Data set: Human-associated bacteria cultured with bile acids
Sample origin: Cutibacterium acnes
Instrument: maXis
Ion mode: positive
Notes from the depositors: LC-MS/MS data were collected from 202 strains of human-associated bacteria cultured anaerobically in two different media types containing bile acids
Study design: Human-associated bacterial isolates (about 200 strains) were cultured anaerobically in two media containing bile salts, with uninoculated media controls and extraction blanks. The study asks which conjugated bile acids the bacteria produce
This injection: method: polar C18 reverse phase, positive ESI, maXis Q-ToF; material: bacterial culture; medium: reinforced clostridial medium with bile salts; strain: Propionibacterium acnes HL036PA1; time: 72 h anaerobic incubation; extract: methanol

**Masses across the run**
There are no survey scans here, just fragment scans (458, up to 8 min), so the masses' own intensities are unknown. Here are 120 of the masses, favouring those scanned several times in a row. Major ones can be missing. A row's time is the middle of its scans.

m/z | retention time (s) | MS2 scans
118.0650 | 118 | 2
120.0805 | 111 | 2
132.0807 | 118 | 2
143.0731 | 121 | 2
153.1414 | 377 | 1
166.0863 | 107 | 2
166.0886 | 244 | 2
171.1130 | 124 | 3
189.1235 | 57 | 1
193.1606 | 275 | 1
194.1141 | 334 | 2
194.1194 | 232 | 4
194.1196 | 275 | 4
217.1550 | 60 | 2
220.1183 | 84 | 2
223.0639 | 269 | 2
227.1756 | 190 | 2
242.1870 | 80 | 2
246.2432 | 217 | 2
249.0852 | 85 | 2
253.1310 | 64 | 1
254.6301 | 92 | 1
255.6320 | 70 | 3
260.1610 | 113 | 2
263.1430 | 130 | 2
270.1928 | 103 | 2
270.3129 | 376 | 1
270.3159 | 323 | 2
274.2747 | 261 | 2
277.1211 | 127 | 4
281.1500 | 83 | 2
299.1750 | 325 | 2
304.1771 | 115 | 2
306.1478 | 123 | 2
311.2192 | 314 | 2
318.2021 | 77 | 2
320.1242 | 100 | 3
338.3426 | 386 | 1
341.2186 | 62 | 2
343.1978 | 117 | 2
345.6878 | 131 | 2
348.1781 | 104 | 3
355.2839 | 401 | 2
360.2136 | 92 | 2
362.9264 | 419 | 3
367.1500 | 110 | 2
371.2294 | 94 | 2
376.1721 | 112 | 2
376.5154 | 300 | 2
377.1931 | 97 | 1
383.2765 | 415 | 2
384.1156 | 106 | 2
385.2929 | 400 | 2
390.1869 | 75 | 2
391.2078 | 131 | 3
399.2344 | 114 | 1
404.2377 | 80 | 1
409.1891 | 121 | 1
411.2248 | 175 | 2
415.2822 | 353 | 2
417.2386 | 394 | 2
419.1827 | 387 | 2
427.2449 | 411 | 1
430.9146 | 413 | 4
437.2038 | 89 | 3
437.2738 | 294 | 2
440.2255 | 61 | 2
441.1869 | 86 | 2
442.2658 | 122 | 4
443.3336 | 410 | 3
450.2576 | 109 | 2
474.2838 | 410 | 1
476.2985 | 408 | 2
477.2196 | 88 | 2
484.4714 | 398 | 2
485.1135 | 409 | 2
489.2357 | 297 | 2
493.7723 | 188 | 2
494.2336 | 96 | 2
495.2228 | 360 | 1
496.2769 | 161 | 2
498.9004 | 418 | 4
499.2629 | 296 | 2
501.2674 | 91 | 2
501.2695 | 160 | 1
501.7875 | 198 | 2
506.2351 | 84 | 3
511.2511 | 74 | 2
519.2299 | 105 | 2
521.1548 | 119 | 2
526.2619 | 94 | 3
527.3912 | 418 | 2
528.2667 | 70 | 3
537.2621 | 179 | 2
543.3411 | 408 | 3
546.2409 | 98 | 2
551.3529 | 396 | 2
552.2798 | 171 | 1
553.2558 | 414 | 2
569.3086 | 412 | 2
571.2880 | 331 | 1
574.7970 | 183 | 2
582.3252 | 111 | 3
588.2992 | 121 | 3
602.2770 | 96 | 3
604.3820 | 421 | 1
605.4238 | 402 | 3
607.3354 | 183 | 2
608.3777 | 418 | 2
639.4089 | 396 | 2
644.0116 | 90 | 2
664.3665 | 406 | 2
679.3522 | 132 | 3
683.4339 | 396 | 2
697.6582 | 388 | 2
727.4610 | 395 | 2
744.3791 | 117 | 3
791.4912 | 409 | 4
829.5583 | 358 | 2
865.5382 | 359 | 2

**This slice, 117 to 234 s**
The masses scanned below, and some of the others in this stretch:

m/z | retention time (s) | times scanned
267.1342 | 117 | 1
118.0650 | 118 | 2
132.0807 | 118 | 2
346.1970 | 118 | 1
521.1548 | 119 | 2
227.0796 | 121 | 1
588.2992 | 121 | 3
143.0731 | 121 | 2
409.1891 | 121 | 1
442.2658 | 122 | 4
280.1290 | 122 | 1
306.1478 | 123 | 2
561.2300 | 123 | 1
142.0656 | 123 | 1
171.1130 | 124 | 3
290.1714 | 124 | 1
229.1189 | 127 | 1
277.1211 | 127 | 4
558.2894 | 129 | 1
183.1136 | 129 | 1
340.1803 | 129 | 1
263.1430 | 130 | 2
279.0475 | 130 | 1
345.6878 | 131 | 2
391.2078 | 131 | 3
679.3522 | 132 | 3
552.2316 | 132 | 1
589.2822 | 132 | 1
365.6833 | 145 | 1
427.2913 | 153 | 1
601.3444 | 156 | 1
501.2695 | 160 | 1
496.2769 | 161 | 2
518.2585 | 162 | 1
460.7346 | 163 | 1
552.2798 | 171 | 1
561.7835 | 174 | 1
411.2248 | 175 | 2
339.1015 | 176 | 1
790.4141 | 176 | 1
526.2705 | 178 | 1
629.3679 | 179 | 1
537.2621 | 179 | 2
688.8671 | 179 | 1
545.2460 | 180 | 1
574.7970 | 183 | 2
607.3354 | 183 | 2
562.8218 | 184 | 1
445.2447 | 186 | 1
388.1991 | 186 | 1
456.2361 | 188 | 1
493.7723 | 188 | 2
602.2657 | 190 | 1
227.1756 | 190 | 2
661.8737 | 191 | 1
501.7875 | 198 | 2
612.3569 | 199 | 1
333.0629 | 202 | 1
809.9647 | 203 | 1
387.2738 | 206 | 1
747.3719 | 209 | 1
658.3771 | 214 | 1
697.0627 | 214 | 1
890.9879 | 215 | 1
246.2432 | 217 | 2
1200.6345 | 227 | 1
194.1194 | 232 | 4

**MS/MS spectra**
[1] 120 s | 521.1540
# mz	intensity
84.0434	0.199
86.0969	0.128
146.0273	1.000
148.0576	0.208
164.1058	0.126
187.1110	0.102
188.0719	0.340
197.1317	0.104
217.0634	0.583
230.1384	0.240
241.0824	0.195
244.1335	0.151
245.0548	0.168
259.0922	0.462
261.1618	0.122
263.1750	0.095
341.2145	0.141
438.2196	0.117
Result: Fragments with one fitting formula: 86.0969 C5H12N+.

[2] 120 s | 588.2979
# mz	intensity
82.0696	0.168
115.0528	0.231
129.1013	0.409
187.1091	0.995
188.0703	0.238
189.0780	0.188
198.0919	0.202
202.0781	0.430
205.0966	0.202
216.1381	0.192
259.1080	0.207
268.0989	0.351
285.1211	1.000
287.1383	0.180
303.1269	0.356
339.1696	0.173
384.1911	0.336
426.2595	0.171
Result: Best ion formula, uncertain: C24H42N7O10+. A better scan would help confirm this.
Annotated peaks:
  384.1911 C21H26N3O4+
  339.1696 C17H25NO6+•
  287.1383 C16H19N2O3+
  259.1080 C14H15N2O3+
  216.1381 C14H18NO+
  205.0966 C11H13N2O2+
  198.0919 C13H12NO+
  188.0703 C11H10NO2+

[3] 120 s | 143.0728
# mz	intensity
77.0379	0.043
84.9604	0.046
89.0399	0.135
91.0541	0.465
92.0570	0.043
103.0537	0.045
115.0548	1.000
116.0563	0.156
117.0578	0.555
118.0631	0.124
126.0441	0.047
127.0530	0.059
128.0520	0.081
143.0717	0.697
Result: Neutral losses: 3 H2O to 89.0399. Fragments with one fitting formula: 115.0548 C9H7+.

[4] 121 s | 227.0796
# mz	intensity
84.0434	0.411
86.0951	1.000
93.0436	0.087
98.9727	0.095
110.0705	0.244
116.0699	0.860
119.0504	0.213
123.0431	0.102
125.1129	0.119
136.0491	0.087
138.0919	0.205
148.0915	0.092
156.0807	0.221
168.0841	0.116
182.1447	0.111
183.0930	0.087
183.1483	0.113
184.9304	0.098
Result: The ion is C11H12N2NaO2+. Another ion of the same compound would help confirm this.

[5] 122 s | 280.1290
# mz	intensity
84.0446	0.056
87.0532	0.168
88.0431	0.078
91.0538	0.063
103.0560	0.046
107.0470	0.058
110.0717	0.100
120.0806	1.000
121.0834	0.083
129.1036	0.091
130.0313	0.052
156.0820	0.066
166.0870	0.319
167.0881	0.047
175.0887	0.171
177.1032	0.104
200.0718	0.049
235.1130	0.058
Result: Likely formula C13H17N3O4 ([M+H]+, ion C13H18N3O4+). Likely class: Carboxylic acids and derivatives.
Annotated peaks:
  177.1032 C10H13N2O+
  166.0870 C9H12NO2+
  120.0806 C8H10N+
  110.0717 C5H8N3+
  91.0538 C7H7+
  84.0446 C4H6NO+
Ranked candidates for C13H17N3O4 [M+H]+:
  Gly-Gly-Phe, NCC(=O)NCC(=O)NC(Cc1ccccc1)C(=O)O: 0.08
  asparaginyl-phenylalanine, NC(=O)CC(N)C(=O)NC(Cc1ccccc1)C(=O)O: 0.04
  not listed: 0.88

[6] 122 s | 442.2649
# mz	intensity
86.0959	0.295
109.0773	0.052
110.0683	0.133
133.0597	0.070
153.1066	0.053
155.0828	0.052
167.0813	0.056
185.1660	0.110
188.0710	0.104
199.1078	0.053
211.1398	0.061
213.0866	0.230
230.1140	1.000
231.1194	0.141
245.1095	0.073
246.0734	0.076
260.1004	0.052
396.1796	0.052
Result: Best ion formula, uncertain: C20H36N5O6+.
Annotated peaks:
  246.0734 C8H12N3O6+
  230.1140 C9H16N3O4+
  213.0866 C9H13N2O4+
  211.1398 C6H19N4O4+
  199.1078 C9H15N2O3+
  188.0710 C11H10NO2+
  167.0813 C8H11N2O2+
  86.0959 C5H12N+

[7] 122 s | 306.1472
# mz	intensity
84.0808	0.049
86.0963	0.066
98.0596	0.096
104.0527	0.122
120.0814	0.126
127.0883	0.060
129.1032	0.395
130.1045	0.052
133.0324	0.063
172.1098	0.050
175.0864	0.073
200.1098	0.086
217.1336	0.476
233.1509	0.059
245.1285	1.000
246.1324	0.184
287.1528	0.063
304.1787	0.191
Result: Best ion formula, uncertain: C12H24N3O4S+. A better scan would help confirm this. Much of the strong signal is not assigned to this ion.

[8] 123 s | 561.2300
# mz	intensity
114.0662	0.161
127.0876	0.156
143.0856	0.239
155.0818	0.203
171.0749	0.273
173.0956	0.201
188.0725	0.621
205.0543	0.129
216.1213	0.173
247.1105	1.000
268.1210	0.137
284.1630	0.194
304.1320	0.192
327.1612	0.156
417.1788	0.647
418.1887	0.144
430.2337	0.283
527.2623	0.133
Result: [M+NH4]+ of C23H34N3O10P; probably phosphoramidon, CC(C)CC(NP(=O)(O)OC1OC(C)C(O)C(O)C1O)C(=O)NC(Cc1c[nH]c2ccccc12)C(=O)O or a near isomer. A better scan would help confirm this.
Annotated peaks:
  418.1887 C21H29N3O4P+
  327.1612 C16H26NO4P+•
  155.0818 C7H11N2O2+
  143.0856 C11H11+
  114.0662 C4H8N3O+
Ranked candidates for C23H34N3O10P [M+NH4]+:
  phosphoramidon, CC(C)CC(NP(=O)(O)OC1OC(C)C(O)C(O)C1O)C(=O)NC(Cc1c[nH]c2ccccc12)C(=O)O: 0.40
  not listed: 0.60

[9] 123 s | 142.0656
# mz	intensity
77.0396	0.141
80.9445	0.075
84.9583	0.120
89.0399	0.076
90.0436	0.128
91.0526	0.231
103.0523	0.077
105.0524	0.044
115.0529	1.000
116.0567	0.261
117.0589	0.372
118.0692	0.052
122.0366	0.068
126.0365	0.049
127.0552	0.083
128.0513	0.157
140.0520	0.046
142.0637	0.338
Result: Best ion formula, uncertain: C10H8N+. A better scan would help confirm this.

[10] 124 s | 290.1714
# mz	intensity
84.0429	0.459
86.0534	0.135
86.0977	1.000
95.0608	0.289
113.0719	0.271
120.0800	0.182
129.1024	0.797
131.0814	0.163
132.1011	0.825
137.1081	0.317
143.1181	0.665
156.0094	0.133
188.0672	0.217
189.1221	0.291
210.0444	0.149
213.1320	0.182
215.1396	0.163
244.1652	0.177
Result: Likely formula C12H23N3O5 ([M+H]+, ion C12H24N3O5+).
Annotated peaks:
  244.1652 C11H22N3O3+
  215.1396 C10H19N2O3+
  188.0672 C6H10N3O4+
  143.1181 C7H15N2O+
  137.1081 C8H13N2+
  132.1011 C6H14NO2+
  131.0814 C5H11N2O2+
  129.1024 C6H13N2O+
  120.0800 C8H10N+
  113.0719 C5H9N2O+
  95.0608 C5H7N2+
Ranked candidates for C12H23N3O5 [M+H]+:
  Thr-Gly-Ile, CCC(C)C(NC(=O)CNC(=O)C(N)C(C)O)C(=O)O: 0.22
  Thr-Gly-Leu, CC(C)CC(NC(=O)CNC(=O)C(N)C(C)O)C(=O)O: 0.07
  Gly-Thr-Ile, CCC(C)C(NC(=O)C(NC(=O)CN)C(C)O)C(=O)O: 0.05
  Ser-Ala-Ile, CCC(C)C(NC(=O)C(C)NC(=O)C(N)CO)C(=O)O: 0.05
  Ala-Ser-Ile, CCC(C)C(NC(=O)C(CO)NC(=O)C(C)N)C(=O)O: 0.05
  not listed: 0.56

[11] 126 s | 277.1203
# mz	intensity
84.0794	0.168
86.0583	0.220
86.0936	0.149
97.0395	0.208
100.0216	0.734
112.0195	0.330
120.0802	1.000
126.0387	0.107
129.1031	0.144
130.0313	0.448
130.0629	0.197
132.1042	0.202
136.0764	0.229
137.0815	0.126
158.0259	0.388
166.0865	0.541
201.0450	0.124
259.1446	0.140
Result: Fragments with one fitting formula: 136.0764 C8H10NO+, 129.1031 C6H13N2O+, 120.0802 C8H10N+, 97.0395 C4H5N2O+.

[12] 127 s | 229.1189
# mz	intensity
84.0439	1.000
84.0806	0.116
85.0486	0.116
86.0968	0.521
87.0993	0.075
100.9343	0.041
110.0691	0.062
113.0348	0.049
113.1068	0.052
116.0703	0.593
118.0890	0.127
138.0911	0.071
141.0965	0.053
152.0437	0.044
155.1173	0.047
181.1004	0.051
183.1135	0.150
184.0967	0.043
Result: Likely formula C10H16N2O4 ([M+H]+, ion C10H17N2O4+). Likely class: Carboxylic acids and derivatives.
Annotated peaks:
  184.0967 C9H14NO3+
  183.1135 C9H15N2O2+
  155.1173 C8H15N2O+
  138.0911 C8H12NO+
  116.0703 C5H10NO2+
  113.1068 C6H13N2+
  113.0348 C4H5N2O2+
  86.0968 C5H12N+
  84.0806 C5H10N+
  84.0439 C4H6NO+

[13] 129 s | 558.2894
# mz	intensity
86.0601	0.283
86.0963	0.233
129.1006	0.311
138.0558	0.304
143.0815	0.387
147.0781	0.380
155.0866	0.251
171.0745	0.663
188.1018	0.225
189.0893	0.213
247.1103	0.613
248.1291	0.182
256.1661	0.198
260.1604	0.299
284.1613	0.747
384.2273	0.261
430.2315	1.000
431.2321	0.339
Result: Likely formula C23H39N7O9 ([M+H]+, ion C23H40N7O9+). A better scan would help confirm this.
Annotated peaks:
  256.1661 C12H22N3O3+
  248.1291 C14H18NO3+
  171.0745 C5H9N5O2+•
  147.0781 C8H9N3+•
  143.0815 C6H11N2O2+
  138.0558 C7H8NO2+
  86.0963 C5H12N+
  86.0601 C4H8NO+

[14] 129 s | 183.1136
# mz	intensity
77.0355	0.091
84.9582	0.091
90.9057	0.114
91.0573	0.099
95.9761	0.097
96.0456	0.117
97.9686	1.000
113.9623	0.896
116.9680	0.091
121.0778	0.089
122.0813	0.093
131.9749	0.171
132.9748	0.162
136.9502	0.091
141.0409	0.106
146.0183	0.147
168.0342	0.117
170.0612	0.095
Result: Best ion formula, uncertain: C9H15N2O2+. A better scan would help confirm this. Much of the strong signal is not assigned to this ion.

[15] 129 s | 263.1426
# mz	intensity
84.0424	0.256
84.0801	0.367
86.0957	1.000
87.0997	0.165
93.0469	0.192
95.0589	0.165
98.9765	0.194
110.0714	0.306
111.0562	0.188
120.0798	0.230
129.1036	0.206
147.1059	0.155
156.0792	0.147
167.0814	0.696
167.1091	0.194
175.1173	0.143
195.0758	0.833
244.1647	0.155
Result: The ion is C11H23N2O3S+. A better scan would help confirm this.

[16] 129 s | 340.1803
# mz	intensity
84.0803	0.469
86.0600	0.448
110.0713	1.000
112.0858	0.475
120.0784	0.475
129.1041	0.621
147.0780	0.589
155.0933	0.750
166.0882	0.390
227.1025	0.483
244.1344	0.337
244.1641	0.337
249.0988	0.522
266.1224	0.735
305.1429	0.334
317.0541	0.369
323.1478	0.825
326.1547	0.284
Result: Neutral losses: H2O + NH3 to 305.1429. Fragments with one fitting formula: 86.0600 C4H8NO+, 84.0803 C5H10N+.

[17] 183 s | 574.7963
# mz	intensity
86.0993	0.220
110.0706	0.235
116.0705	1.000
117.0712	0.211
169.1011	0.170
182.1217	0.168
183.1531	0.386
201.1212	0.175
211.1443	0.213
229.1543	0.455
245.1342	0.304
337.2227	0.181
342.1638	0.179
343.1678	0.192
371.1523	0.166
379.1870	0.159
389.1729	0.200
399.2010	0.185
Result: Fragments with one fitting formula: 169.1011 C13H13+, 116.0705 C5H10NO2+, 110.0706 C5H8N3+.

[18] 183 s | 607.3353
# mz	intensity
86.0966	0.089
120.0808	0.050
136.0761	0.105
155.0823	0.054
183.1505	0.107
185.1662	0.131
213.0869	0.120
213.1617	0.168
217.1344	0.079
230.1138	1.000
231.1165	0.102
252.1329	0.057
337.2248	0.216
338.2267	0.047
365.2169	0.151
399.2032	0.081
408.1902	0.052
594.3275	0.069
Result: Fragments with one fitting formula: 136.0761 C8H10NO+, 120.0808 C8H10N+, 86.0966 C5H12N+.

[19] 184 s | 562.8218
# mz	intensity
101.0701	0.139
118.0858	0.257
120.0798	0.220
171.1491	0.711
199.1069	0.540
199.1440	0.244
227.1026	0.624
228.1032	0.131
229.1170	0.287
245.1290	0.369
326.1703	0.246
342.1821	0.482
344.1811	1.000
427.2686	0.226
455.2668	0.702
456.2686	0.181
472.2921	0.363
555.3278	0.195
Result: Fragments with one fitting formula: 120.0798 C8H10N+, 118.0858 C5H12NO2+, 101.0701 C4H9N2O+.

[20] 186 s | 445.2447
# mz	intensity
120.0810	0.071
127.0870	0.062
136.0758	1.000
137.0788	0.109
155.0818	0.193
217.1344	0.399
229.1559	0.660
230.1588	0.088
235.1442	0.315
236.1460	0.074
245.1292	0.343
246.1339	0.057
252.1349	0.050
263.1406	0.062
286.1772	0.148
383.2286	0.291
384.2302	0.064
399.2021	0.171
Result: Ranked ion formulas (unconfirmed): C23H33N4O5+ 0.18. Neutral losses: C2H6O to 399.2021. Fragments with one fitting formula: 136.0758 C8H10NO+, 127.0870 C6H11N2O+, 120.0810 C8H10N+.

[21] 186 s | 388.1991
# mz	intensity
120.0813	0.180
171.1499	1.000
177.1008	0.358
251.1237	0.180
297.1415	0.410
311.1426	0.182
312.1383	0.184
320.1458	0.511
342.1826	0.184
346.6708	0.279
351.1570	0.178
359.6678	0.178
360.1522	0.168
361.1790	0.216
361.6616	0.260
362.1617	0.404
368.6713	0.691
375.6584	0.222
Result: Fragments with one fitting formula: 171.1499 C9H19N2O+, 120.0813 C8H10N+.

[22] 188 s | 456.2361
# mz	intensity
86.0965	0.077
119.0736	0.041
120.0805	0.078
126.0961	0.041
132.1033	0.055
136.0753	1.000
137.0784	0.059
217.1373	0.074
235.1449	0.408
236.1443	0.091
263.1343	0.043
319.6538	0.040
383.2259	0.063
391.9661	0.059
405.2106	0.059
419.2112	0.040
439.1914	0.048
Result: Fragments with one fitting formula: 120.0805 C8H10N+, 86.0965 C5H12N+.

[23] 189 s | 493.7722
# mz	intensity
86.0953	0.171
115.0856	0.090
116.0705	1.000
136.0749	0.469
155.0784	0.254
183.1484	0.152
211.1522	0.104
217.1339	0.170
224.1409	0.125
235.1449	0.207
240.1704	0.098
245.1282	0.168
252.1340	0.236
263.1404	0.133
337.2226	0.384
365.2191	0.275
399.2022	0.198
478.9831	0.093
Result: Fragments with one fitting formula: 116.0705 C5H10NO2+, 115.0856 C5H11N2O+.

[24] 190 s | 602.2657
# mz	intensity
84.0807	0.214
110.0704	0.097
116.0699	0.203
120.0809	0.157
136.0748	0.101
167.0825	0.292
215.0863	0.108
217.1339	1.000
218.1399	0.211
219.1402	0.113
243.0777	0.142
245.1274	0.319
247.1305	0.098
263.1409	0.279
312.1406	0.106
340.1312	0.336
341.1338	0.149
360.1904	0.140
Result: Likely formula C29H39N5O7S ([M+H]+, ion C29H40N5O7S+). A better scan would help confirm this.
Annotated peaks:
  340.1312 C15H22N3O4S+
  312.1406 C19H22NOS+
  245.1274 C14H17N2O2+
  243.0777 C13H11N2O3+
  217.1339 C13H17N2O+
  167.0825 C8H11N2O2+
  136.0748 C8H10NO+
  120.0809 C8H10N+
  116.0699 C5H10NO2+
  110.0704 C5H8N3+
  84.0807 C5H10N+
Ranked candidates for C29H39N5O7S [M+H]+:
  CSCCC(NC(=O)C1CCC(=O)N1)C(=O)N1CCCC1C(=O)NC(Cc1ccccc1)C(=O)N1CCCC1C(=O)O (in silico): 0.18
  not listed: 0.82

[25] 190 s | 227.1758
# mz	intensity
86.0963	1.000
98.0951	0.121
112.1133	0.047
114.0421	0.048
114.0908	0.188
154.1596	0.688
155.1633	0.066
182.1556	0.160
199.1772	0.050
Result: Likely formula C12H22N2O2 ([M+H]+, ion C12H23N2O2+). Likely class: Carboxylic acids and derivatives. A better scan would help confirm this.
Annotated peaks:
  154.1596 C10H20N+
  114.0908 C6H12NO+
  86.0963 C5H12N+
Ranked candidates for C12H22N2O2 [M+H]+:
  Cyclo(L-leucyl-leucyl), CC(C)CC1NC(=O)C(CC(C)C)NC1=O: 0.30
  Cyclo-(Leu-Ile), CCC(C)C1N=C(O)C(CC(C)C)N=C1O: 0.09
  cyclo(L-isoleucyl-isoleucyl), CCC(C)C1NC(=O)C(C(C)CC)NC1=O: 0.05
  not listed: 0.56

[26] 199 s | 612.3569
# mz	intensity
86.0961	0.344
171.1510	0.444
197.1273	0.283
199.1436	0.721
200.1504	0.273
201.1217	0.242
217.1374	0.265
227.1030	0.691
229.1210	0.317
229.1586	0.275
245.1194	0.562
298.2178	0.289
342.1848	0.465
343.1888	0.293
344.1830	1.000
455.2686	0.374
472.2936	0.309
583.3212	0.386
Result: Fragments with one fitting formula: 86.0961 C5H12N+.

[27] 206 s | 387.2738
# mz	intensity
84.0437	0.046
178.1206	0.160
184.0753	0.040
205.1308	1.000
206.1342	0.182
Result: Best ion formula, uncertain: C20H36N4NaO2+.
Annotated peaks:
  205.1308 C10H18N2NaO+
  184.0753 C12H10NO+
  178.1206 C9H17NNaO+
  84.0437 C4H6NO+

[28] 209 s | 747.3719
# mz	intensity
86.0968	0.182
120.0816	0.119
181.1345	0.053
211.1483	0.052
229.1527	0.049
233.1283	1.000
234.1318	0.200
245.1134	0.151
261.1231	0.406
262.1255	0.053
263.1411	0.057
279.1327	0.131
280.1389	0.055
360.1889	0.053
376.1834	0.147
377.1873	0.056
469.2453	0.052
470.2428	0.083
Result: Likely formula C39H50N6O9 ([M+H]+, ion C39H51N6O9+). A better scan would help confirm this.
Annotated peaks:
  470.2428 C29H32N3O3+
  376.1834 C14H26N5O7+
  261.1231 C14H17N2O3+
  233.1283 C13H17N2O2+
  211.1483 C16H19+
  181.1345 C10H17N2O+
  120.0816 C8H10N+
  86.0968 C5H12N+

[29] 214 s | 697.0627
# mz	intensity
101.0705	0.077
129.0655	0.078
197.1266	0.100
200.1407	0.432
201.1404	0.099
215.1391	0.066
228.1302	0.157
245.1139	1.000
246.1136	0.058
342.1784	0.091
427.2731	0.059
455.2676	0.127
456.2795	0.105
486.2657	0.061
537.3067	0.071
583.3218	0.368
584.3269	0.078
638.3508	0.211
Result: Fragments with one fitting formula: 129.0655 C5H9N2O2+, 101.0705 C4H9N2O+.

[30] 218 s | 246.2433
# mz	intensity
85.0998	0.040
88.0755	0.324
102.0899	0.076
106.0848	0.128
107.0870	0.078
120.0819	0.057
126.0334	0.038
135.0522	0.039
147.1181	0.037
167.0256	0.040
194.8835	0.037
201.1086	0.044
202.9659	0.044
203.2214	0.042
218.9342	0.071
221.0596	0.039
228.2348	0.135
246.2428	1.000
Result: The ion is C14H32NO2+.

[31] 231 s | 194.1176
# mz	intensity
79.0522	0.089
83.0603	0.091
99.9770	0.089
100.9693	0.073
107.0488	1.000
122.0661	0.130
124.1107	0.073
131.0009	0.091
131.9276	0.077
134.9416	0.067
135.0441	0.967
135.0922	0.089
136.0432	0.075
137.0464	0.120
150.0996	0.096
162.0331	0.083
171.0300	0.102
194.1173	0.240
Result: The ion is C11H16NO2+. A better scan would help confirm this.
Annotated peaks:
  194.1173 C11H16NO2+ (precursor)
  137.0464 C7H7NO2+•
  135.0441 C8H7O2+
  107.0488 C7H7O+

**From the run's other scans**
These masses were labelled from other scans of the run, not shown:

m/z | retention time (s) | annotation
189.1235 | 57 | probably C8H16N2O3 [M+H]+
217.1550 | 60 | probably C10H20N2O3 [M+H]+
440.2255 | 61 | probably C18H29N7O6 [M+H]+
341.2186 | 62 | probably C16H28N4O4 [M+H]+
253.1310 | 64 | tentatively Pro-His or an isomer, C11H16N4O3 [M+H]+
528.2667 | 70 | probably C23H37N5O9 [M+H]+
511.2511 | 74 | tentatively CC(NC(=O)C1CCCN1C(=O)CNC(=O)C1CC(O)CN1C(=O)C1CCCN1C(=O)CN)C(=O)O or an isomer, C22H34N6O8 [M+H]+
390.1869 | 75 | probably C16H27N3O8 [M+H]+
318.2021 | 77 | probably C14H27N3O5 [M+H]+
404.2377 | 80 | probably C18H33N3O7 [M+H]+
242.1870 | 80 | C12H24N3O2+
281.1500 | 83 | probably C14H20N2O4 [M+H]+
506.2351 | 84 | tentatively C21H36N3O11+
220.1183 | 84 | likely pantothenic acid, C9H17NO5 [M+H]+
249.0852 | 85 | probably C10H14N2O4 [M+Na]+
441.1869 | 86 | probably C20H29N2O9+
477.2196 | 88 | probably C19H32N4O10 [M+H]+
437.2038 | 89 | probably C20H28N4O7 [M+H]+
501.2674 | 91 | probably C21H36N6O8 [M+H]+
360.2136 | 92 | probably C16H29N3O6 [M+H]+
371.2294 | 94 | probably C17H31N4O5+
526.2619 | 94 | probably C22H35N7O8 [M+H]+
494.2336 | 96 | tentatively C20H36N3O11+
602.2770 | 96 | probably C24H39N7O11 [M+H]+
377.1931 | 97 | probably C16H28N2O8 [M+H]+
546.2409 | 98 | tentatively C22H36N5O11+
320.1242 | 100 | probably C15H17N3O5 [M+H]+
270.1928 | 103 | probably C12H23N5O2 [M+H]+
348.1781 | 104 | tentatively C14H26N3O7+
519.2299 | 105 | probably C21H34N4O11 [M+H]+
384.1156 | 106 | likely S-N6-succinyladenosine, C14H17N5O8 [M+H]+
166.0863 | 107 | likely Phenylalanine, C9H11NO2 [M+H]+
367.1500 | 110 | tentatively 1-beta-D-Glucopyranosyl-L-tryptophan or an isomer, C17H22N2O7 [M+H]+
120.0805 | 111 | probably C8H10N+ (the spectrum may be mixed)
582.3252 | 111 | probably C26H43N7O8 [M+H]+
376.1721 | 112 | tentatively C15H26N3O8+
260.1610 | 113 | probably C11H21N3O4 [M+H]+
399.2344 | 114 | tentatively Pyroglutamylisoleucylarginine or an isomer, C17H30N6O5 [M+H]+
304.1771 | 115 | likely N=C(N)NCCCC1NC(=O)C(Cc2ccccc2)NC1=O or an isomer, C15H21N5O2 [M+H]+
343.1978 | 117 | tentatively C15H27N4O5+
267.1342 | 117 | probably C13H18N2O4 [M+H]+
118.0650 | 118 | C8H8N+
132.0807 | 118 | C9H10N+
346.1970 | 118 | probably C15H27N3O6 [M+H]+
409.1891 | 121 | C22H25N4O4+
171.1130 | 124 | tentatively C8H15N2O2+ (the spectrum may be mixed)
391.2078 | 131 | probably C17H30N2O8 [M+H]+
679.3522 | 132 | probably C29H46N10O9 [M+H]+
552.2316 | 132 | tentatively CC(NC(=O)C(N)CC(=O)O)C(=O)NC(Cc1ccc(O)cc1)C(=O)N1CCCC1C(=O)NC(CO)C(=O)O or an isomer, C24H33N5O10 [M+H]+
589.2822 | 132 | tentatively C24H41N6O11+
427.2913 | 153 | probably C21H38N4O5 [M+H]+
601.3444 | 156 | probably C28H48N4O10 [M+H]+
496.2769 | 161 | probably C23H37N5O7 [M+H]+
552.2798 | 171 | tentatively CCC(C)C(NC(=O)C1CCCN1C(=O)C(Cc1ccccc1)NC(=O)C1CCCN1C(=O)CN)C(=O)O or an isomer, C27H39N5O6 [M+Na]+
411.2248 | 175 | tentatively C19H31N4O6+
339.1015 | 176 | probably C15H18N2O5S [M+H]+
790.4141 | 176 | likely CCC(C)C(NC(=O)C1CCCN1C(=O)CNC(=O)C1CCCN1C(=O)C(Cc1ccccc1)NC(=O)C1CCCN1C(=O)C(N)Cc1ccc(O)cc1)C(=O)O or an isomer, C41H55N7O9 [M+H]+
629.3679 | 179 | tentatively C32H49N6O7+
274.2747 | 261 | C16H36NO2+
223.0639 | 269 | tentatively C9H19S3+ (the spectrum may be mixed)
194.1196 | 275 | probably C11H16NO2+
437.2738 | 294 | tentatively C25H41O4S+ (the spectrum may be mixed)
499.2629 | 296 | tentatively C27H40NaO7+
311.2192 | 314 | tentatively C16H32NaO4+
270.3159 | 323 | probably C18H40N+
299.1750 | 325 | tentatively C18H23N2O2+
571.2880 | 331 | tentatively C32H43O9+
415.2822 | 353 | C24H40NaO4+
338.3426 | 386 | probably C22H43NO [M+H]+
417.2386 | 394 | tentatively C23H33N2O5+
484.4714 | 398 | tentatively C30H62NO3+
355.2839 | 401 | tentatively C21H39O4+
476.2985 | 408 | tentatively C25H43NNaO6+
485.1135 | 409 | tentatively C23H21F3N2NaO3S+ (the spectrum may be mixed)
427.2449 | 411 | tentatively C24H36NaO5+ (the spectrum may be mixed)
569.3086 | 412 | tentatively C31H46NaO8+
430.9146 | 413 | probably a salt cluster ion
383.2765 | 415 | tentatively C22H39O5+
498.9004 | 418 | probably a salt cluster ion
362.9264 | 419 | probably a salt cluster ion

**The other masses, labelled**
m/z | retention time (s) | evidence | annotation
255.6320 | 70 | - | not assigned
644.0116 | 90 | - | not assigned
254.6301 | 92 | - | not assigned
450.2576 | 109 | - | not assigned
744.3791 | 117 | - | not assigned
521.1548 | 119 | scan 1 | not assigned
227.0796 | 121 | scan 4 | probably C11H12N2NaO2+
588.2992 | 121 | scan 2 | tentatively C24H42N7O10+
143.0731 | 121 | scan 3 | not assigned
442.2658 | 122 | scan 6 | tentatively C20H36N5O6+
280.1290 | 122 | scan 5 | probably C13H17N3O4 [M+H]+
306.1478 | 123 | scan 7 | tentatively C12H24N3O4S+ (the spectrum may be mixed)
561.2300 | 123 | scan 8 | likely phosphoramidon or an isomer, C23H34N3O10P [M+NH4]+
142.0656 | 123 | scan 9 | tentatively C10H8N+
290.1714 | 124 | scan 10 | probably C12H23N3O5 [M+H]+
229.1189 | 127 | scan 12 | probably C10H16N2O4 [M+H]+
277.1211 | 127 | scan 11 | not assigned
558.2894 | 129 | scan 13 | probably C23H39N7O9 [M+H]+
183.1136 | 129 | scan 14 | tentatively C9H15N2O2+ (the spectrum may be mixed)
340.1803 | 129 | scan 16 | not assigned
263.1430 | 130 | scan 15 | probably C11H23N2O3S+
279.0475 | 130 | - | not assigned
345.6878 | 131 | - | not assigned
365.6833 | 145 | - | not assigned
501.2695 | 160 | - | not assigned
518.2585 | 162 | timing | probably [M+Na]+ of the molecule that gives 496.2769 (C23H37N5O7)
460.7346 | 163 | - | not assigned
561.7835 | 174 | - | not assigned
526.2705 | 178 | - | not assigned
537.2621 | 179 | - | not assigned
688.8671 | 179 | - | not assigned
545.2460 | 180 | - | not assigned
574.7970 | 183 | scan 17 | not assigned
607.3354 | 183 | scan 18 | not assigned
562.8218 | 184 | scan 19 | not assigned
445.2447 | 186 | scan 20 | not assigned
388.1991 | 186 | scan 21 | not assigned
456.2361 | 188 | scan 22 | not assigned
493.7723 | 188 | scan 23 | not assigned
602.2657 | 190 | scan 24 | probably C29H39N5O7S [M+H]+
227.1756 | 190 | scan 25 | probably C12H22N2O2 [M+H]+
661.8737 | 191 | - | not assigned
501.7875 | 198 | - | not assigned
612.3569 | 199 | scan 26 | not assigned
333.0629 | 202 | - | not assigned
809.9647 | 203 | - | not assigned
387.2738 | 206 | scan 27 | tentatively C20H36N4NaO2+
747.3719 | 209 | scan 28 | probably C39H50N6O9 [M+H]+
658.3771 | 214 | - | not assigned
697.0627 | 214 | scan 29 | not assigned
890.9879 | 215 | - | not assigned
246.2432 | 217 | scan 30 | probably C14H32NO2+
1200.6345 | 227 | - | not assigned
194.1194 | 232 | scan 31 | probably C11H16NO2+
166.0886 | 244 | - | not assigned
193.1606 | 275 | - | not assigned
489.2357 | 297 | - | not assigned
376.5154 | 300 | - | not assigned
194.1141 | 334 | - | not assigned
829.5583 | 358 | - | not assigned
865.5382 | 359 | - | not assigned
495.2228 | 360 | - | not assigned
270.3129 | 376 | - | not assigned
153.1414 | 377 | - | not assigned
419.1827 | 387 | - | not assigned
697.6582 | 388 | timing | probably [2M+Na]+ of the molecule that gives 338.3426 (C22H43NO)
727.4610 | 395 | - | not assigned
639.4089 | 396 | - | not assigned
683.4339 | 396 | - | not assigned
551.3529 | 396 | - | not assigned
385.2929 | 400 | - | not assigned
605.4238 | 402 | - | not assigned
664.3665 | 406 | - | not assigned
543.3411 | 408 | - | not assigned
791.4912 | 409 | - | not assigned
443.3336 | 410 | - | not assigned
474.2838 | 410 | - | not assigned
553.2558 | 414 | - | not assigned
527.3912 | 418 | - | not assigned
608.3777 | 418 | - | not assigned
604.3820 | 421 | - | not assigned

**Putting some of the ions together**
- At 161 s, 2 masses probably come from one molecule, C23H37N5O7: 496.2769 [M+H]+ and 518.2585 [M+Na]+.
- At 386 s, 2 masses probably come from one molecule, C22H43NO: 338.3426 [M+H]+ and 697.6582 [2M+Na]+.